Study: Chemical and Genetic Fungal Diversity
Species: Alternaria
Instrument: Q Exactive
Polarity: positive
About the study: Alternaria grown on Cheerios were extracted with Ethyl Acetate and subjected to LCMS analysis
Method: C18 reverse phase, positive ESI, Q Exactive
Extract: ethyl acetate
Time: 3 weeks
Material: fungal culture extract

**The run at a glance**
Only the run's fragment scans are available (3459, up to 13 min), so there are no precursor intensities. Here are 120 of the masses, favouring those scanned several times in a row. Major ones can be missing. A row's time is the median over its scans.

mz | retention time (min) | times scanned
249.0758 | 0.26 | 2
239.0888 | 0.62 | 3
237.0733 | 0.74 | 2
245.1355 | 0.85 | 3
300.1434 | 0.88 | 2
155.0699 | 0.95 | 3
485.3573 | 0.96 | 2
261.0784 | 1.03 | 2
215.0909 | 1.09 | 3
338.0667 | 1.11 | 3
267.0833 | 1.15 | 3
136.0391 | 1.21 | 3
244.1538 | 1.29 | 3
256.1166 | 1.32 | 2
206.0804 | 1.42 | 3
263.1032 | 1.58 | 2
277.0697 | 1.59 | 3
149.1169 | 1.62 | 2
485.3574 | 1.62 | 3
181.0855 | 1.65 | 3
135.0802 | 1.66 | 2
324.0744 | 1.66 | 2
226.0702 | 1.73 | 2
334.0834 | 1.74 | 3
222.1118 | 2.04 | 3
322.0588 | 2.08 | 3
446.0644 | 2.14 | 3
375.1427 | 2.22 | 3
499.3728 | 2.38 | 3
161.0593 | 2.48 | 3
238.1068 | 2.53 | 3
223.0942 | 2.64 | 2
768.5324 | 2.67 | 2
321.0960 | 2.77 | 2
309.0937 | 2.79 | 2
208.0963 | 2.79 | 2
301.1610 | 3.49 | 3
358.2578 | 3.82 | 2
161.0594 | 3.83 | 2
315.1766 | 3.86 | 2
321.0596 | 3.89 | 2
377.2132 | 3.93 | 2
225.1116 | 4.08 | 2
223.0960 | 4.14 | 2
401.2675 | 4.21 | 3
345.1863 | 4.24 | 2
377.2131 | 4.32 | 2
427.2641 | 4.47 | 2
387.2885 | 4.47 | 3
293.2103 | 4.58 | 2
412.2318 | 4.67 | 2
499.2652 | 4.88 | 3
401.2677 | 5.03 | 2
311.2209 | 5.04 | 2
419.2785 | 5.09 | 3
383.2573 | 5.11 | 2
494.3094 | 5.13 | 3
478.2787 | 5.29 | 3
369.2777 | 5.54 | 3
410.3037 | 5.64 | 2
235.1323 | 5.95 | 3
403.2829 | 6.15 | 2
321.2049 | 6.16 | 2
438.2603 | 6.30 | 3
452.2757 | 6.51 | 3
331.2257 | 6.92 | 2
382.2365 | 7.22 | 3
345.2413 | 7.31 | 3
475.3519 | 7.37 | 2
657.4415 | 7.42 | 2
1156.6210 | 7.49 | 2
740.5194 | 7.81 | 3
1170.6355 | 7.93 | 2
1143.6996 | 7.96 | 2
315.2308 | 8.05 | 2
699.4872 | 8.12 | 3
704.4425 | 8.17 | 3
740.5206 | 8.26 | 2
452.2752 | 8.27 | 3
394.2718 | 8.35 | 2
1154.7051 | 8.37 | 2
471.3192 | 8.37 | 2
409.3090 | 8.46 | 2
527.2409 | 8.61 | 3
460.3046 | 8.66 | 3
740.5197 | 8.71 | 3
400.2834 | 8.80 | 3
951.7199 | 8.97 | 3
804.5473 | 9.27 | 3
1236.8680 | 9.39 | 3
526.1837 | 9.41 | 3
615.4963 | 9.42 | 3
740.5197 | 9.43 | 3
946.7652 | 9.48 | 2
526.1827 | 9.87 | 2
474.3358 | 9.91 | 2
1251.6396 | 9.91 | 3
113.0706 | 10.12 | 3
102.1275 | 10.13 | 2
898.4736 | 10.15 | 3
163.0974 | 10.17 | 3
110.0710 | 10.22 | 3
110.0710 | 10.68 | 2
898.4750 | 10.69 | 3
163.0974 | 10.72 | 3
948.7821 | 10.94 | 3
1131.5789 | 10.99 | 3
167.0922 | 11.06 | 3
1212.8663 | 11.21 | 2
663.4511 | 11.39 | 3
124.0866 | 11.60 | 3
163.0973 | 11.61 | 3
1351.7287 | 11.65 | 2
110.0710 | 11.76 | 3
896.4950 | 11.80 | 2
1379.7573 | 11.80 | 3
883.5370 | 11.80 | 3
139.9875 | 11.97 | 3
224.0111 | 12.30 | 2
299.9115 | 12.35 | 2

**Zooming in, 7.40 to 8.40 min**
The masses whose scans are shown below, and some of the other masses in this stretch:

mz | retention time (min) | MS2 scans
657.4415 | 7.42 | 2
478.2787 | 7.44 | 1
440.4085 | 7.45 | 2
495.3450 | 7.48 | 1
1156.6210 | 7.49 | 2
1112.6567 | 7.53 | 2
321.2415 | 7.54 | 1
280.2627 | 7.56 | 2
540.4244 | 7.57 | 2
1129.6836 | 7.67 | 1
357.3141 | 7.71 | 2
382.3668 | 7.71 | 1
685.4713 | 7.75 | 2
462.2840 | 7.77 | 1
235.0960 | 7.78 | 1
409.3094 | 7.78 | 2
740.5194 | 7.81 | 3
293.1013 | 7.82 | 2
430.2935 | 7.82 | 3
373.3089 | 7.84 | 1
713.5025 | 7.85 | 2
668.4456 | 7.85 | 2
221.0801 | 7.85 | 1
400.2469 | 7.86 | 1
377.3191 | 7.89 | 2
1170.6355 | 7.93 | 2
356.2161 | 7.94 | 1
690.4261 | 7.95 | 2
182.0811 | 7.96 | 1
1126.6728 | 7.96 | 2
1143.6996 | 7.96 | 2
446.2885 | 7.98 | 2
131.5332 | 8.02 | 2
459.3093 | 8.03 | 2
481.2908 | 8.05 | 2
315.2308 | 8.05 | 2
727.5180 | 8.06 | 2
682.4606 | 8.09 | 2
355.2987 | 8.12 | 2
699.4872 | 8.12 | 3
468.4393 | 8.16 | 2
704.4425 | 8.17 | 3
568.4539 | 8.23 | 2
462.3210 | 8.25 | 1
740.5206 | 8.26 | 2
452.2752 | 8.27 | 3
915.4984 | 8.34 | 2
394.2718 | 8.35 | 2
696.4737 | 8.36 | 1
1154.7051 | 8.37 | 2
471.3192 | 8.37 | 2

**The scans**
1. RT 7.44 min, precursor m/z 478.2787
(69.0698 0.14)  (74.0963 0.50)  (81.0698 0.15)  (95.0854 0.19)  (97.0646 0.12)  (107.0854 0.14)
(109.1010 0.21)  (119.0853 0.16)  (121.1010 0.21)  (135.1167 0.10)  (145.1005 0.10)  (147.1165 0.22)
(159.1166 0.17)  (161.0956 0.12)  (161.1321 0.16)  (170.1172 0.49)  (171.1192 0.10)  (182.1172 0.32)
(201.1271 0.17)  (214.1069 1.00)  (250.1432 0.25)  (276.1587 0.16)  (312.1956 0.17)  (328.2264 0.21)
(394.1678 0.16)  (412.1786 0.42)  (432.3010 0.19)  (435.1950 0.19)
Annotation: Tentative formulas, best first: C26H40NO7+ 0.51. Under C26H40NO7+: peaks explained: 328.2264 C21H30NO2+, 312.1956 C20H26NO2+, 276.1587 C16H22NO3+, 250.1432 C14H20NO3+, 214.1069 C10H16NO4+, 201.1271 C14H17O+, 182.1172 C10H16NO2+, 170.1172 C9H16NO2+, 161.1321 C12H17+, 161.0956 C11H13O+, 159.1166 C12H15+, 147.1165 C11H15+, 145.1005 C11H13+, 135.1167 C10H15+, 121.1010 C9H13+, 119.0853 C9H11+, 109.1010 C8H13+, 107.0854 C8H11+, 97.0646 C6H9O+, 95.0854 C7H11+, 81.0698 C6H9+, 74.0963 C4H12N+, 69.0698 C5H9+.

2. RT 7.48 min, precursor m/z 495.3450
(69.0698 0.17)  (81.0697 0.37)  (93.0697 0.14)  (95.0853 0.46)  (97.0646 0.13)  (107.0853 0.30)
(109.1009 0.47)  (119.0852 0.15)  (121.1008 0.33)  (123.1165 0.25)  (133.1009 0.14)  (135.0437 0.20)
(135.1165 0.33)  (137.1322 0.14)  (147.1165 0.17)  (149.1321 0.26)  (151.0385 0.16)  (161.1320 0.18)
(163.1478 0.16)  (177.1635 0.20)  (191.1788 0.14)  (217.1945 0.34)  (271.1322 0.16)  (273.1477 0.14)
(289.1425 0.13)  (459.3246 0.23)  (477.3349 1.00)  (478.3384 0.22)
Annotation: The ion is C32H47O4+. Estimated probability 0.94. Likely class: Prenol lipids.
Assigned peaks: 69.0698 = C5H9+; 81.0697 = C6H9+; 93.0697 = C7H9+; 95.0853 = C7H11+; 97.0646 = C6H9O+; 107.0853 = C8H11+; 109.1009 = C8H13+; 119.0852 = C9H11+; 121.1008 = C9H13+; 123.1165 = C9H15+; 133.1009 = C10H13+; 135.0437 = C8H7O2+; 135.1165 = C10H15+; 137.1322 = C10H17+; 147.1165 = C11H15+; 149.1321 = C11H17+; 151.0385 = C8H7O3+; 161.1320 = C12H17+; 163.1478 = C12H19+; 177.1635 = C13H21+; 191.1788 = C14H23+; 217.1945 = C16H25+; 271.1322 = C17H19O3+; 273.1477 = C17H21O3+; 289.1425 = C17H21O4+; 459.3246 = C32H43O2+; 477.3349 = C32H45O3+

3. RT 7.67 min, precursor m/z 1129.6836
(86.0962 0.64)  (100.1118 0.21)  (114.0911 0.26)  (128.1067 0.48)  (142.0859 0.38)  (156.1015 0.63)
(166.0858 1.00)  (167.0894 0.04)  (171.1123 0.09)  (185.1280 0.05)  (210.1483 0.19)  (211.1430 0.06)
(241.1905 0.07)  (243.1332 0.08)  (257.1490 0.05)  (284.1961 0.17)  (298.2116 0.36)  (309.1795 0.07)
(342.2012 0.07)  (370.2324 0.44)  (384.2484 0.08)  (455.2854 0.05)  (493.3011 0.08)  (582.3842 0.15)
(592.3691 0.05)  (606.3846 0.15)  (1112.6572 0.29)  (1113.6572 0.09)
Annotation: C56H93N10O14+; most likely C56H89N9O14 as [M+NH4]+. No structure assigned. Estimated probability 0.90. Likely class: Peptidomimetics.
Assigned peaks: 86.0962 = C5H12N+; 100.1118 = C6H14N+; 114.0911 = C6H12NO+; 128.1067 = C7H14NO+; 142.0859 = C7H12NO2+; 156.1015 = C8H14NO2+; 166.0858 = C9H12NO2+; 171.1123 = C8H15N2O2+; 185.1280 = C9H17N2O2+; 210.1483 = C12H20NO2+; 211.1430 = C11H19N2O2+; 241.1905 = C13H25N2O2+; 243.1332 = C11H19N2O4+; 257.1490 = C12H21N2O4+; 284.1961 = C14H26N3O3+; 298.2116 = C15H28N3O3+; 309.1795 = C16H25N2O4+; 342.2012 = C16H28N3O5+; 370.2324 = C18H32N3O5+; 1112.6572 = C56H90N9O14+

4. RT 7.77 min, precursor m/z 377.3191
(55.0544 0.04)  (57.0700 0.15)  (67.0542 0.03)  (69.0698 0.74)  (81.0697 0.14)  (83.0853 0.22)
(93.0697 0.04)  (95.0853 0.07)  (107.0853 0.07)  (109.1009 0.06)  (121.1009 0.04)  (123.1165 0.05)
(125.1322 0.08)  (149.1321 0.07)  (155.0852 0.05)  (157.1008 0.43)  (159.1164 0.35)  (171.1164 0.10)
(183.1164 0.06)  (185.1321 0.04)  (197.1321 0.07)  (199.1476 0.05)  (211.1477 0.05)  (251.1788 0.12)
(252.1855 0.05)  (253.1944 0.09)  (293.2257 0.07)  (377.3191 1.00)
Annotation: The ion is C28H41+. Estimated probability 0.99.
Assigned peaks: 55.0544 = C4H7+; 57.0700 = C4H9+; 67.0542 = C5H7+; 69.0698 = C5H9+; 81.0697 = C6H9+; 83.0853 = C6H11+; 93.0697 = C7H9+; 95.0853 = C7H11+; 107.0853 = C8H11+; 109.1009 = C8H13+; 121.1009 = C9H13+; 123.1165 = C9H15+; 125.1322 = C9H17+; 149.1321 = C11H17+; 155.0852 = C12H11+; 157.1008 = C12H13+; 159.1164 = C12H15+; 171.1164 = C13H15+; 183.1164 = C14H15+; 185.1321 = C14H17+; 197.1321 = C15H17+; 199.1476 = C15H19+; 211.1477 = C16H19+; 251.1788 = C19H23+; 253.1944 = C19H25+; 293.2257 = C22H29+; 377.3191 = C28H41+ precursor

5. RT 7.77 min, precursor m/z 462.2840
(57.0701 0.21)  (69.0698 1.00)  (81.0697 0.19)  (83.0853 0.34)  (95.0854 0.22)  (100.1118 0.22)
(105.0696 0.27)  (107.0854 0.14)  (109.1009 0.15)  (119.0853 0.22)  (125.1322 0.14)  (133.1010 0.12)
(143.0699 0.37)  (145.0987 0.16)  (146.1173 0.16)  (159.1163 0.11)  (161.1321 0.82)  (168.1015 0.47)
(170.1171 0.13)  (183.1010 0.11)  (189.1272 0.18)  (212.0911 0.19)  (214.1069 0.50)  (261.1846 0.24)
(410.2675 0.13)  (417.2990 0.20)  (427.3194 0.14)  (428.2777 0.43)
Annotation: C26H40NO6+; most likely C26H39NO6 as [M+H]+. No structure assigned. Estimated probability 0.91.
Assigned peaks: 57.0701 = C4H9+; 69.0698 = C5H9+; 81.0697 = C6H9+; 83.0853 = C6H11+; 95.0854 = C7H11+; 100.1118 = C6H14N+; 105.0696 = C8H9+; 107.0854 = C8H11+; 109.1009 = C8H13+; 119.0853 = C9H11+; 125.1322 = C9H17+; 133.1010 = C10H13+; 143.0699 = C7H11O3+; 146.1173 = C7H16NO2+; 159.1163 = C12H15+; 161.1321 = C12H17+; 168.1015 = C9H14NO2+; 170.1171 = C9H16NO2+; 183.1010 = C10H15O3+; 189.1272 = C13H17O+; 212.0911 = C10H14NO4+; 214.1069 = C10H16NO4+; 261.1846 = C17H25O2+

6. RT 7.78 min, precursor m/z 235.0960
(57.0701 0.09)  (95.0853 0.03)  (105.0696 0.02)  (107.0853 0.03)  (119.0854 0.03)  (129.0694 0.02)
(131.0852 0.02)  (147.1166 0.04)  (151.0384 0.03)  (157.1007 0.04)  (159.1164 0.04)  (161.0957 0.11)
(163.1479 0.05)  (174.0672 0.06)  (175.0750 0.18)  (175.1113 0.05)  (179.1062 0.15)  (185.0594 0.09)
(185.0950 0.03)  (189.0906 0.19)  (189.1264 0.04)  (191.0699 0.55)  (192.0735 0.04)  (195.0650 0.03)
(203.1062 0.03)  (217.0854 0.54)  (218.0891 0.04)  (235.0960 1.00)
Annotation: C13H15O4+; most likely C13H14O4 as [M+H]+. No structure assigned. Estimated probability 0.83.
Assigned peaks: 57.0701 = C4H9+; 95.0853 = C7H11+; 105.0696 = C8H9+; 107.0853 = C8H11+; 119.0854 = C9H11+; 129.0694 = C10H9+; 131.0852 = C10H11+; 147.1166 = C11H15+; 151.0384 = C8H7O3+; 157.1007 = C12H13+; 161.0957 = C11H13O+; 174.0672 = C11H10O2+•; 175.0750 = C11H11O2+; 179.1062 = C11H15O2+; 185.0594 = C12H9O2+; 189.0906 = C12H13O2+; 191.0699 = C11H11O3+; 195.0650 = C10H11O4+; 217.0854 = C13H13O3+; 235.0960 = C13H15O4+ precursor

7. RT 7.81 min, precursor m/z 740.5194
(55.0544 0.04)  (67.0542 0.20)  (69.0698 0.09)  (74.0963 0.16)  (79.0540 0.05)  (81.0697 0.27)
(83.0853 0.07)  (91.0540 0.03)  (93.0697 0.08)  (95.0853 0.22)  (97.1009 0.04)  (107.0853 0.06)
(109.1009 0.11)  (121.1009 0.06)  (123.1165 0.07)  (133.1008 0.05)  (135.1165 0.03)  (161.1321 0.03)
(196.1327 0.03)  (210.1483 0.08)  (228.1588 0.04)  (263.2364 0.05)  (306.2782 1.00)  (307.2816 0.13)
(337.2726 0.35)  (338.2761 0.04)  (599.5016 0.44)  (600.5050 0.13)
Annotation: [M+H]+ of PE 36:4, C41H74NO8P (rule-based lipid annotation).
Assigned peaks: 55.0544 = C4H7+; 67.0542 = C5H7+; 69.0698 = C5H9+; 74.0963 = C4H12N+; 79.0540 = C6H7+; 81.0697 = C6H9+; 83.0853 = C6H11+; 93.0697 = C7H9+; 95.0853 = C7H11+; 97.1009 = C7H13+; 107.0853 = C8H11+; 109.1009 = C8H13+; 121.1009 = C9H13+; 123.1165 = C9H15+; 133.1008 = C10H13+; 210.1483 = C12H20NO2+; 263.2364 = C18H31O+; 306.2782 = C20H36NO+; 337.2726 = C21H37O3+; 599.5016 = C39H67O4+

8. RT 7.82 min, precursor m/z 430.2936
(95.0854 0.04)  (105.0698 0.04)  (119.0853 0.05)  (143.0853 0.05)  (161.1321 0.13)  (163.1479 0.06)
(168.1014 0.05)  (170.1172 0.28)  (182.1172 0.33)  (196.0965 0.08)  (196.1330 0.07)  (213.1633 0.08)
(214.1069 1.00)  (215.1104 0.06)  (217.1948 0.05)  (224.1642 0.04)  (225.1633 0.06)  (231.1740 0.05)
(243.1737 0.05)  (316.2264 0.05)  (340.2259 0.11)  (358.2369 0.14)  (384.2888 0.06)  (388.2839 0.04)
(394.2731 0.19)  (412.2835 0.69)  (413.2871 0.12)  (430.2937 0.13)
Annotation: C26H39NO4, [M+H]+, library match (level 2). SMILES C1C(C)CC2C=CC(C3(C)OC3C)C(C(=O)c3c(O)c(C(C)CC)n(C)c3O)C2C1C.
Assigned peaks: 95.0854 = C7H11+; 105.0698 = C8H9+; 119.0853 = C9H11+; 143.0853 = C11H11+; 161.1321 = C12H17+; 163.1479 = C12H19+; 168.1014 = C9H14NO2+ (piece *c1c(O)c(C(C)CC)n(C)c1O); 170.1172 = C9H16NO2+ (piece *c1c(O)c(C(C)CC)n(C)c1O); 182.1172 = C10H16NO2+; 196.0965 = C10H14NO3+ (piece *C(=O)c1c(O)c(C(C)CC)n(C)c1O); 196.1330 = C11H18NO2+; 213.1633 = C16H21+; 214.1069 = C10H16NO4+; 217.1948 = C16H25+; 224.1642 = C13H22NO2+; 225.1633 = C17H21+; 231.1740 = C16H23O+; 243.1737 = C17H23O+; 316.2264 = C20H30NO2+; 340.2259 = C22H30NO2+; 358.2369 = C22H32NO3+ (piece *C1C=CC2CC(C)CC(C)C2C1C(=O)c1c(O)c(C(C)CC)n(C)c1O); 384.2888 = C25H38NO2+; 388.2839 = C24H38NO3+; 394.2731 = C26H36NO2+; 412.2835 = C26H38NO3+; 430.2937 = C26H40NO4+ precursor

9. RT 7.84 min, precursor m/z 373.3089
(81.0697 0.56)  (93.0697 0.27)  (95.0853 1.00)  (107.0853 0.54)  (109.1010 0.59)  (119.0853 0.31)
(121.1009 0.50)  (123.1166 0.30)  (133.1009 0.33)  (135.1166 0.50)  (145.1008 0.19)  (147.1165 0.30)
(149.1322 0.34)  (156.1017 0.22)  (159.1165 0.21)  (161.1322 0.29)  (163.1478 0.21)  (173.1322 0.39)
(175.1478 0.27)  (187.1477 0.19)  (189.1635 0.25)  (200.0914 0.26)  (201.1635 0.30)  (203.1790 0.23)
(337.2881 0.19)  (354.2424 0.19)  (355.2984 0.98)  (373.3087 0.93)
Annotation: The ion is C25H41O2+. Estimated probability 1.00.
Assigned peaks: 81.0697 = C6H9+; 93.0697 = C7H9+; 95.0853 = C7H11+; 107.0853 = C8H11+; 109.1010 = C8H13+; 119.0853 = C9H11+; 121.1009 = C9H13+; 123.1166 = C9H15+; 133.1009 = C10H13+; 135.1166 = C10H15+; 145.1008 = C11H13+; 147.1165 = C11H15+; 149.1322 = C11H17+; 159.1165 = C12H15+; 161.1322 = C12H17+; 163.1478 = C12H19+; 173.1322 = C13H17+; 175.1478 = C13H19+; 187.1477 = C14H19+; 189.1635 = C14H21+; 201.1635 = C15H21+; 203.1790 = C15H23+; 337.2881 = C25H37+; 355.2984 = C25H39O+; 373.3087 = C25H41O2+ precursor

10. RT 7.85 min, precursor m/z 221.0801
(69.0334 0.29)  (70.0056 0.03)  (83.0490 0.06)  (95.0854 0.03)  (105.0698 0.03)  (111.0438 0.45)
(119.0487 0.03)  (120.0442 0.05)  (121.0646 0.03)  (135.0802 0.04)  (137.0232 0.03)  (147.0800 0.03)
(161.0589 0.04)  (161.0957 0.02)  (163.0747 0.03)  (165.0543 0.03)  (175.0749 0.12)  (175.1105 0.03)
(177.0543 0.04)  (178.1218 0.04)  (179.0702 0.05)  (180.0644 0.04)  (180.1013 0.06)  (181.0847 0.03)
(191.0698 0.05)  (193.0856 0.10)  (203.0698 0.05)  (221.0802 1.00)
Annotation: The ion is C12H13O4+. Estimated probability 0.99.
Assigned peaks: 69.0334 = C4H5O+; 83.0490 = C5H7O+; 105.0698 = C8H9+; 111.0438 = C6H7O2+; 119.0487 = C8H7O+; 121.0646 = C8H9O+; 135.0802 = C9H11O+; 137.0232 = C7H5O3+; 147.0800 = C10H11O+; 161.0589 = C10H9O2+; 163.0747 = C10H11O2+; 165.0543 = C9H9O3+; 175.0749 = C11H11O2+; 177.0543 = C10H9O3+; 179.0702 = C10H11O3+; 191.0698 = C11H11O3+; 193.0856 = C11H13O3+; 203.0698 = C12H11O3+; 221.0802 = C12H13O4+ precursor

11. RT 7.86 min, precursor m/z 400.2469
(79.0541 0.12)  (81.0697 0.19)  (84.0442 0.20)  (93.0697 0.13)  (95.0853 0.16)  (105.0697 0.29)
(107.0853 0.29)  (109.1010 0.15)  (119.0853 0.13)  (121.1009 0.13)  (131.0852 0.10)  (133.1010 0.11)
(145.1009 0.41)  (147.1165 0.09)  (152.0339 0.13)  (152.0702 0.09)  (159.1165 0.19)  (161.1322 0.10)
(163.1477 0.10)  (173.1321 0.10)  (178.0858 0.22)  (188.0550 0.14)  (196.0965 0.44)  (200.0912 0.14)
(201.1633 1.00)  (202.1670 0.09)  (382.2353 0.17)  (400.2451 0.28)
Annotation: [M+H]+ of C24H33NO4. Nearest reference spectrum Altersetin, CC=CC=CC1C=CC2CC(C)CCC2C1(C)C(O)=C1C(=O)C(C(C)O)N=C1O; the fit is partial, so an isomer is as likely. Ambiguous: CC=CC=CC1C=CC2CC(C)CCC2C1(C)C(=O)c1c(O)[nH]c(C(C)O)c1O fits too. (Pyrrolines).
Assigned peaks: 79.0541 = C6H7+; 81.0697 = C6H9+; 84.0442 = C4H6NO+; 93.0697 = C7H9+; 95.0853 = C7H11+; 105.0697 = C8H9+; 107.0853 = C8H11+; 109.1010 = C8H13+; 119.0853 = C9H11+; 121.1009 = C9H13+; 131.0852 = C10H11+; 133.1010 = C10H13+; 145.1009 = C11H13+; 147.1165 = C11H15+; 152.0339 = C7H6NO3+; 152.0702 = C8H10NO2+; 159.1165 = C12H15+; 161.1322 = C12H17+; 163.1477 = C12H19+; 173.1321 = C13H17+; 178.0858 = C10H12NO2+; 196.0965 = C10H14NO3+; 201.1633 = C15H21+; 382.2353 = C24H32NO3+; 400.2451 = C24H34NO4+ precursor

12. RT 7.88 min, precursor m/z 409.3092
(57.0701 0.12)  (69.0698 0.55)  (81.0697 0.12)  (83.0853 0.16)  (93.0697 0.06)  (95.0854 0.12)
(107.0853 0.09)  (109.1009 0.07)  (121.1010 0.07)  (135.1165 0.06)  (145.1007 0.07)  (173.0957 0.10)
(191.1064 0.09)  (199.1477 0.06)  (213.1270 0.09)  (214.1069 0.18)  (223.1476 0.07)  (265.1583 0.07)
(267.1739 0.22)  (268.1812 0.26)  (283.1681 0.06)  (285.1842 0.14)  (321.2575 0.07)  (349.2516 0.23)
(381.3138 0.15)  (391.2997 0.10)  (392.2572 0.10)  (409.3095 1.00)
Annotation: Best ion formula, uncertain: C28H41O2+. Estimated probability 0.81.
Assigned peaks: 57.0701 = C4H9+; 69.0698 = C5H9+; 81.0697 = C6H9+; 83.0853 = C6H11+; 93.0697 = C7H9+; 95.0854 = C7H11+; 107.0853 = C8H11+; 109.1009 = C8H13+; 121.1010 = C9H13+; 135.1165 = C10H15+; 145.1007 = C11H13+; 173.0957 = C12H13O+; 191.1064 = C12H15O2+; 199.1477 = C15H19+; 213.1270 = C15H17O+; 223.1476 = C17H19+; 265.1583 = C19H21O+; 267.1739 = C19H23O+; 268.1812 = C19H24O+•; 283.1681 = C19H23O2+; 285.1842 = C19H25O2+; 321.2575 = C24H33+; 349.2516 = C25H33O+; 381.3138 = C27H41O+; 391.2997 = C28H39O+; 409.3095 = C28H41O2+ precursor

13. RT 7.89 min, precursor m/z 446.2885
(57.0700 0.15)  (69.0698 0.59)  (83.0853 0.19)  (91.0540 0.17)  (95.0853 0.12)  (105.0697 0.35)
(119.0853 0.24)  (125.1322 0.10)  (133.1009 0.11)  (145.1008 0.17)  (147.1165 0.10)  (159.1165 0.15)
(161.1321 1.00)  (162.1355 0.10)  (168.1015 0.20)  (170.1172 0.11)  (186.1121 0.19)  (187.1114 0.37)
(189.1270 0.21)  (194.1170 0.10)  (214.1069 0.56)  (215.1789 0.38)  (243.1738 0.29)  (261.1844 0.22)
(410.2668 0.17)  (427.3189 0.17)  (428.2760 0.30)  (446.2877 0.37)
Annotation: The ion is C26H40NO5+. Estimated probability 1.00.
Assigned peaks: 57.0700 = C4H9+; 69.0698 = C5H9+; 83.0853 = C6H11+; 91.0540 = C7H7+; 95.0853 = C7H11+; 105.0697 = C8H9+; 119.0853 = C9H11+; 125.1322 = C9H17+; 133.1009 = C10H13+; 145.1008 = C11H13+; 147.1165 = C11H15+; 159.1165 = C12H15+; 161.1321 = C12H17+; 168.1015 = C9H14NO2+; 170.1172 = C9H16NO2+; 186.1121 = C9H16NO3+; 187.1114 = C13H15O+; 189.1270 = C13H17O+; 194.1170 = C11H16NO2+; 214.1069 = C10H16NO4+; 215.1789 = C16H23+; 243.1738 = C17H23O+; 261.1844 = C17H25O2+; 410.2668 = C26H36NO3+; 446.2877 = C26H40NO5+ precursor

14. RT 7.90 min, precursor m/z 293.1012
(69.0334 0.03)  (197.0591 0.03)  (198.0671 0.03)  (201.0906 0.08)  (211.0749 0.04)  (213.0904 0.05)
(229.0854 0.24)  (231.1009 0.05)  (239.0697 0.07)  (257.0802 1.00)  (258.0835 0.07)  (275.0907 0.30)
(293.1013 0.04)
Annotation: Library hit: Altenuene; C15H16O6; [M+H]+; COc1cc(O)c2c(c1)C1=CC(O)C(O)CC1(C)OC2=O. Compound class: Organoheterocyclic compounds > Benzopyrans.
Assigned peaks: 69.0334 = C4H5O+; 197.0591 = C13H9O2+; 201.0906 = C13H13O2+; 211.0749 = C14H11O2+; 213.0904 = C14H13O2+; 229.0854 = C14H13O3+; 231.1009 = C14H15O3+; 239.0697 = C15H11O3+; 257.0802 = C15H13O4+; 275.0907 = C15H15O5+; 293.1013 = C15H17O6+ precursor

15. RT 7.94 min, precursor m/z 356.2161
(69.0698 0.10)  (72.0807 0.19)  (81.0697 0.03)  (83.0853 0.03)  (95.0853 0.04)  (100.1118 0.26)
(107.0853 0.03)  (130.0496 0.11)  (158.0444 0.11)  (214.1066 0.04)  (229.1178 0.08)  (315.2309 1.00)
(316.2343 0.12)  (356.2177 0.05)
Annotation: By mass alone: 158.0444 C6H8NO4+, 130.0496 C5H8NO3+, 100.1118 C6H14N+, 72.0807 C4H10N+, 69.0698 C5H9+.

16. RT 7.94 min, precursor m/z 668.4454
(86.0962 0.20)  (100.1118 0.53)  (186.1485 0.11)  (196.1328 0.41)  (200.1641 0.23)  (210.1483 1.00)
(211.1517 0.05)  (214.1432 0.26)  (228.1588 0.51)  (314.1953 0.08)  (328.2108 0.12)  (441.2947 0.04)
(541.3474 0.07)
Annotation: The ion is C35H62N3O9+. Estimated probability 1.00. Likely class: Peptidomimetics.
Assigned peaks: 86.0962 = C5H12N+; 100.1118 = C6H14N+; 186.1485 = C10H20NO2+; 196.1328 = C11H18NO2+; 200.1641 = C11H22NO2+; 210.1483 = C12H20NO2+; 214.1432 = C11H20NO3+; 228.1588 = C12H22NO3+; 314.1953 = C16H28NO5+; 328.2108 = C17H30NO5+; 441.2947 = C23H41N2O6+; 541.3474 = C28H49N2O8+

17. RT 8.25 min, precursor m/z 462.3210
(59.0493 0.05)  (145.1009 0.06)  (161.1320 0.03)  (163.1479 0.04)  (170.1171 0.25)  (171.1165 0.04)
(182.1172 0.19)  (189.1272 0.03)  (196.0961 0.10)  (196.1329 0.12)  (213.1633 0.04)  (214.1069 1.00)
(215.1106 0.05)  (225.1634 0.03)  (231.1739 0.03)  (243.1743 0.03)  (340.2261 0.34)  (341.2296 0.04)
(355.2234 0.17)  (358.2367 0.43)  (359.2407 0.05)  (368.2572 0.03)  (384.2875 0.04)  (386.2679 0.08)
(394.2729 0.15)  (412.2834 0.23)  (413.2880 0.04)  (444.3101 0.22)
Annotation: Best ion formula, uncertain: C27H44NO5+. Estimated probability 0.77.
Assigned peaks: 59.0493 = C3H7O+; 145.1009 = C11H13+; 170.1171 = C9H16NO2+; 171.1165 = C13H15+; 182.1172 = C10H16NO2+; 196.0961 = C10H14NO3+; 196.1329 = C11H18NO2+; 214.1069 = C10H16NO4+; 358.2367 = C22H32NO3+; 384.2875 = C25H38NO2+; 386.2679 = C24H36NO3+; 394.2729 = C26H36NO2+; 412.2834 = C26H38NO3+; 444.3101 = C27H42NO4+

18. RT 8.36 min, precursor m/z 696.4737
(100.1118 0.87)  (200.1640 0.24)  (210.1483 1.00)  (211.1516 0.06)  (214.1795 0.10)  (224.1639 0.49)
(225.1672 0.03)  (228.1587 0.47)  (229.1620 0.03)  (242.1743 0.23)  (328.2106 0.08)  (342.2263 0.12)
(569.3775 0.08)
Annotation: C37H66N3O9+; most likely C37H65N3O9 as [M+H]+. No structure assigned. Estimated probability 0.96. Likely class: Peptidomimetics.
Possible structures for C37H65N3O9 [M+H]+ (probability): 11% CCC(C)C1C(=O)OC(C(C)C)C(=O)N(C)C(C(C)CC)C(=O)OC(C(C)C)C(=O)N(C)C(C(C)CC)C(=O)OC(CC(C)C)C(=O)N1C (in silico); 89% something else
Assigned peaks: 100.1118 = C6H14N+; 200.1640 = C11H22NO2+; 210.1483 = C12H20NO2+; 214.1795 = C12H24NO2+; 224.1639 = C13H22NO2+; 228.1587 = C12H22NO3+; 242.1743 = C13H24NO3+; 328.2106 = C17H30NO5+; 342.2263 = C18H32NO5+; 569.3775 = C30H53N2O8+

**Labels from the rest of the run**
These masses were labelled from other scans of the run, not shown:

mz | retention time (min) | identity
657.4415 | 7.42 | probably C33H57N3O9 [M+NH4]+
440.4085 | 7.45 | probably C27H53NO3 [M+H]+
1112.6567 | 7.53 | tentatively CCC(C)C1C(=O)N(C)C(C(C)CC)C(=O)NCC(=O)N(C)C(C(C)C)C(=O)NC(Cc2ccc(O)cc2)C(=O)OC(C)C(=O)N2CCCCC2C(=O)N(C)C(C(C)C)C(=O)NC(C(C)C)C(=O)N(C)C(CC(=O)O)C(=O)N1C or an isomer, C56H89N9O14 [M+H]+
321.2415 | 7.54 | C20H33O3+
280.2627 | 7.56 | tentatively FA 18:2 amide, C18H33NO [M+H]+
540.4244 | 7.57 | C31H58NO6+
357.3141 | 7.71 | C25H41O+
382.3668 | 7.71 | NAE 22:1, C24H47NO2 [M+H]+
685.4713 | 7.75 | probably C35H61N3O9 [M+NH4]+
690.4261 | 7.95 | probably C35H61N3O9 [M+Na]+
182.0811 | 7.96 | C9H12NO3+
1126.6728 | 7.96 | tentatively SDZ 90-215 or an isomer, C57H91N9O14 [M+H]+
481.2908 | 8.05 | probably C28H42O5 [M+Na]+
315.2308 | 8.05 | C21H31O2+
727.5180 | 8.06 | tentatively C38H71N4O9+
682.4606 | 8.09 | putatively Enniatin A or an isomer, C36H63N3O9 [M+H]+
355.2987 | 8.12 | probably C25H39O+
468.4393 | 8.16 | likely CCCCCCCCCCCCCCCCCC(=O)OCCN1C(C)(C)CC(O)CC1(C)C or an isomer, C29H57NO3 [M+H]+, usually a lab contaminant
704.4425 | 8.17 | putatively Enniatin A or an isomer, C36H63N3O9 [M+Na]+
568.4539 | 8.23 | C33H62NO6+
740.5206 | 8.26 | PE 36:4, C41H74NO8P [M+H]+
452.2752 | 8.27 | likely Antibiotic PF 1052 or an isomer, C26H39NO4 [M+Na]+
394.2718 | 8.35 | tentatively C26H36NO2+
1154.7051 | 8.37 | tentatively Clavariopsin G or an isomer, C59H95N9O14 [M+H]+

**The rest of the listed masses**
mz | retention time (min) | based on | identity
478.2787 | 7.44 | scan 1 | no label
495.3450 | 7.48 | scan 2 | C32H47O4+
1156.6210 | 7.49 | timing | probably [M+2Na-H]+ of the molecule that gives 1112.6567 (C56H89N9O14)
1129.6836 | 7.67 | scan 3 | probably C56H89N9O14 [M+NH4]+
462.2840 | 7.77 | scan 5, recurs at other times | probably C26H39NO6 [M+H]+ (perhaps background, or a peak's tail)
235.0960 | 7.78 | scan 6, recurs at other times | probably C13H14O4 [M+H]+ (perhaps background, or a peak's tail)
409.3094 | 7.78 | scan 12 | tentatively C28H41O2+
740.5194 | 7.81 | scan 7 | PE 36:4, C41H74NO8P [M+H]+
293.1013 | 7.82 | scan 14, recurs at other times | putatively Altenuene, C15H16O6 [M+H]+ (perhaps background, or a peak's tail)
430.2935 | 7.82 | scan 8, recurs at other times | putatively CCC(C)c1c(O)c(C(=O)C2C3C(C)CC(C)CC3C=CC2C2(C)OC2C)c(O)n1C, C26H39NO4 [M+H]+ (perhaps background, or a peak's tail)
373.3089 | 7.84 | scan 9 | C25H41O2+
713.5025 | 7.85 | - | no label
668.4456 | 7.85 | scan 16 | C35H62N3O9+
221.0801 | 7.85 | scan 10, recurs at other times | C12H13O4+ (perhaps background, or a peak's tail)
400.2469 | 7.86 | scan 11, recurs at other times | tentatively Altersetin or an isomer, C24H33NO4 [M+H]+ (perhaps background, or a peak's tail)
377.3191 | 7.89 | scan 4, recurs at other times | C28H41+ (perhaps background, or a peak's tail)
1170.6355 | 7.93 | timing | probably [M+2Na-H]+ of the molecule that gives 1126.6728 (tentatively SDZ 90-215 or an isomer)
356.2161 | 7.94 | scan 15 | no label
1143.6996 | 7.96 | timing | probably [M+NH4]+ of the molecule that gives 1126.6728 (tentatively SDZ 90-215 or an isomer)
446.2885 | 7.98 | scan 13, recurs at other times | C26H40NO5+ (perhaps background, or a peak's tail)
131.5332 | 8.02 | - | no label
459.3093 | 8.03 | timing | probably [M+H]+ of the molecule that gives 481.2908 (C28H42O5)
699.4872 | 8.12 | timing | probably [M+NH4]+ of the molecule that gives 682.4606 (putatively Enniatin A or an isomer)
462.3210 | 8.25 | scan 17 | tentatively C27H44NO5+
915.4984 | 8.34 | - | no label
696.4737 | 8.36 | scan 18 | probably C37H65N3O9 [M+H]+
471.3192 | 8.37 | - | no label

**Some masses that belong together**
- At 7.53 min, 2 masses probably come from one molecule, tentatively CCC(C)C1C(=O)N(C)C(C(C)CC)C(=O)NCC(=O)N(C)C(C(C)C)C(=O)NC(Cc2ccc(O)cc2)C(=O)OC(C)C(=O)N2CCCCC2C(=O)N(C)C(C(C)C)C(=O)NC(C(C)C)C(=O)N(C)C(CC(=O)O)C(=O)N1C or an isomer (C56H89N9O14): 1112.6567 [M+H]+ and 1156.6210 [M+2Na-H]+.
- At 7.96 min, 3 masses probably come from one molecule, tentatively SDZ 90-215 or an isomer (C57H91N9O14): 1126.6728 [M+H]+, 1143.6996 [M+NH4]+ and 1170.6355 [M+2Na-H]+.
- At 8.05 min, 2 masses probably come from one molecule, C28H42O5: 481.2908 [M+Na]+ and 459.3093 [M+H]+.
- At 8.09 min, 2 masses probably come from one molecule, putatively Enniatin A or an isomer (C36H63N3O9): 682.4606 [M+H]+ and 699.4872 [M+NH4]+.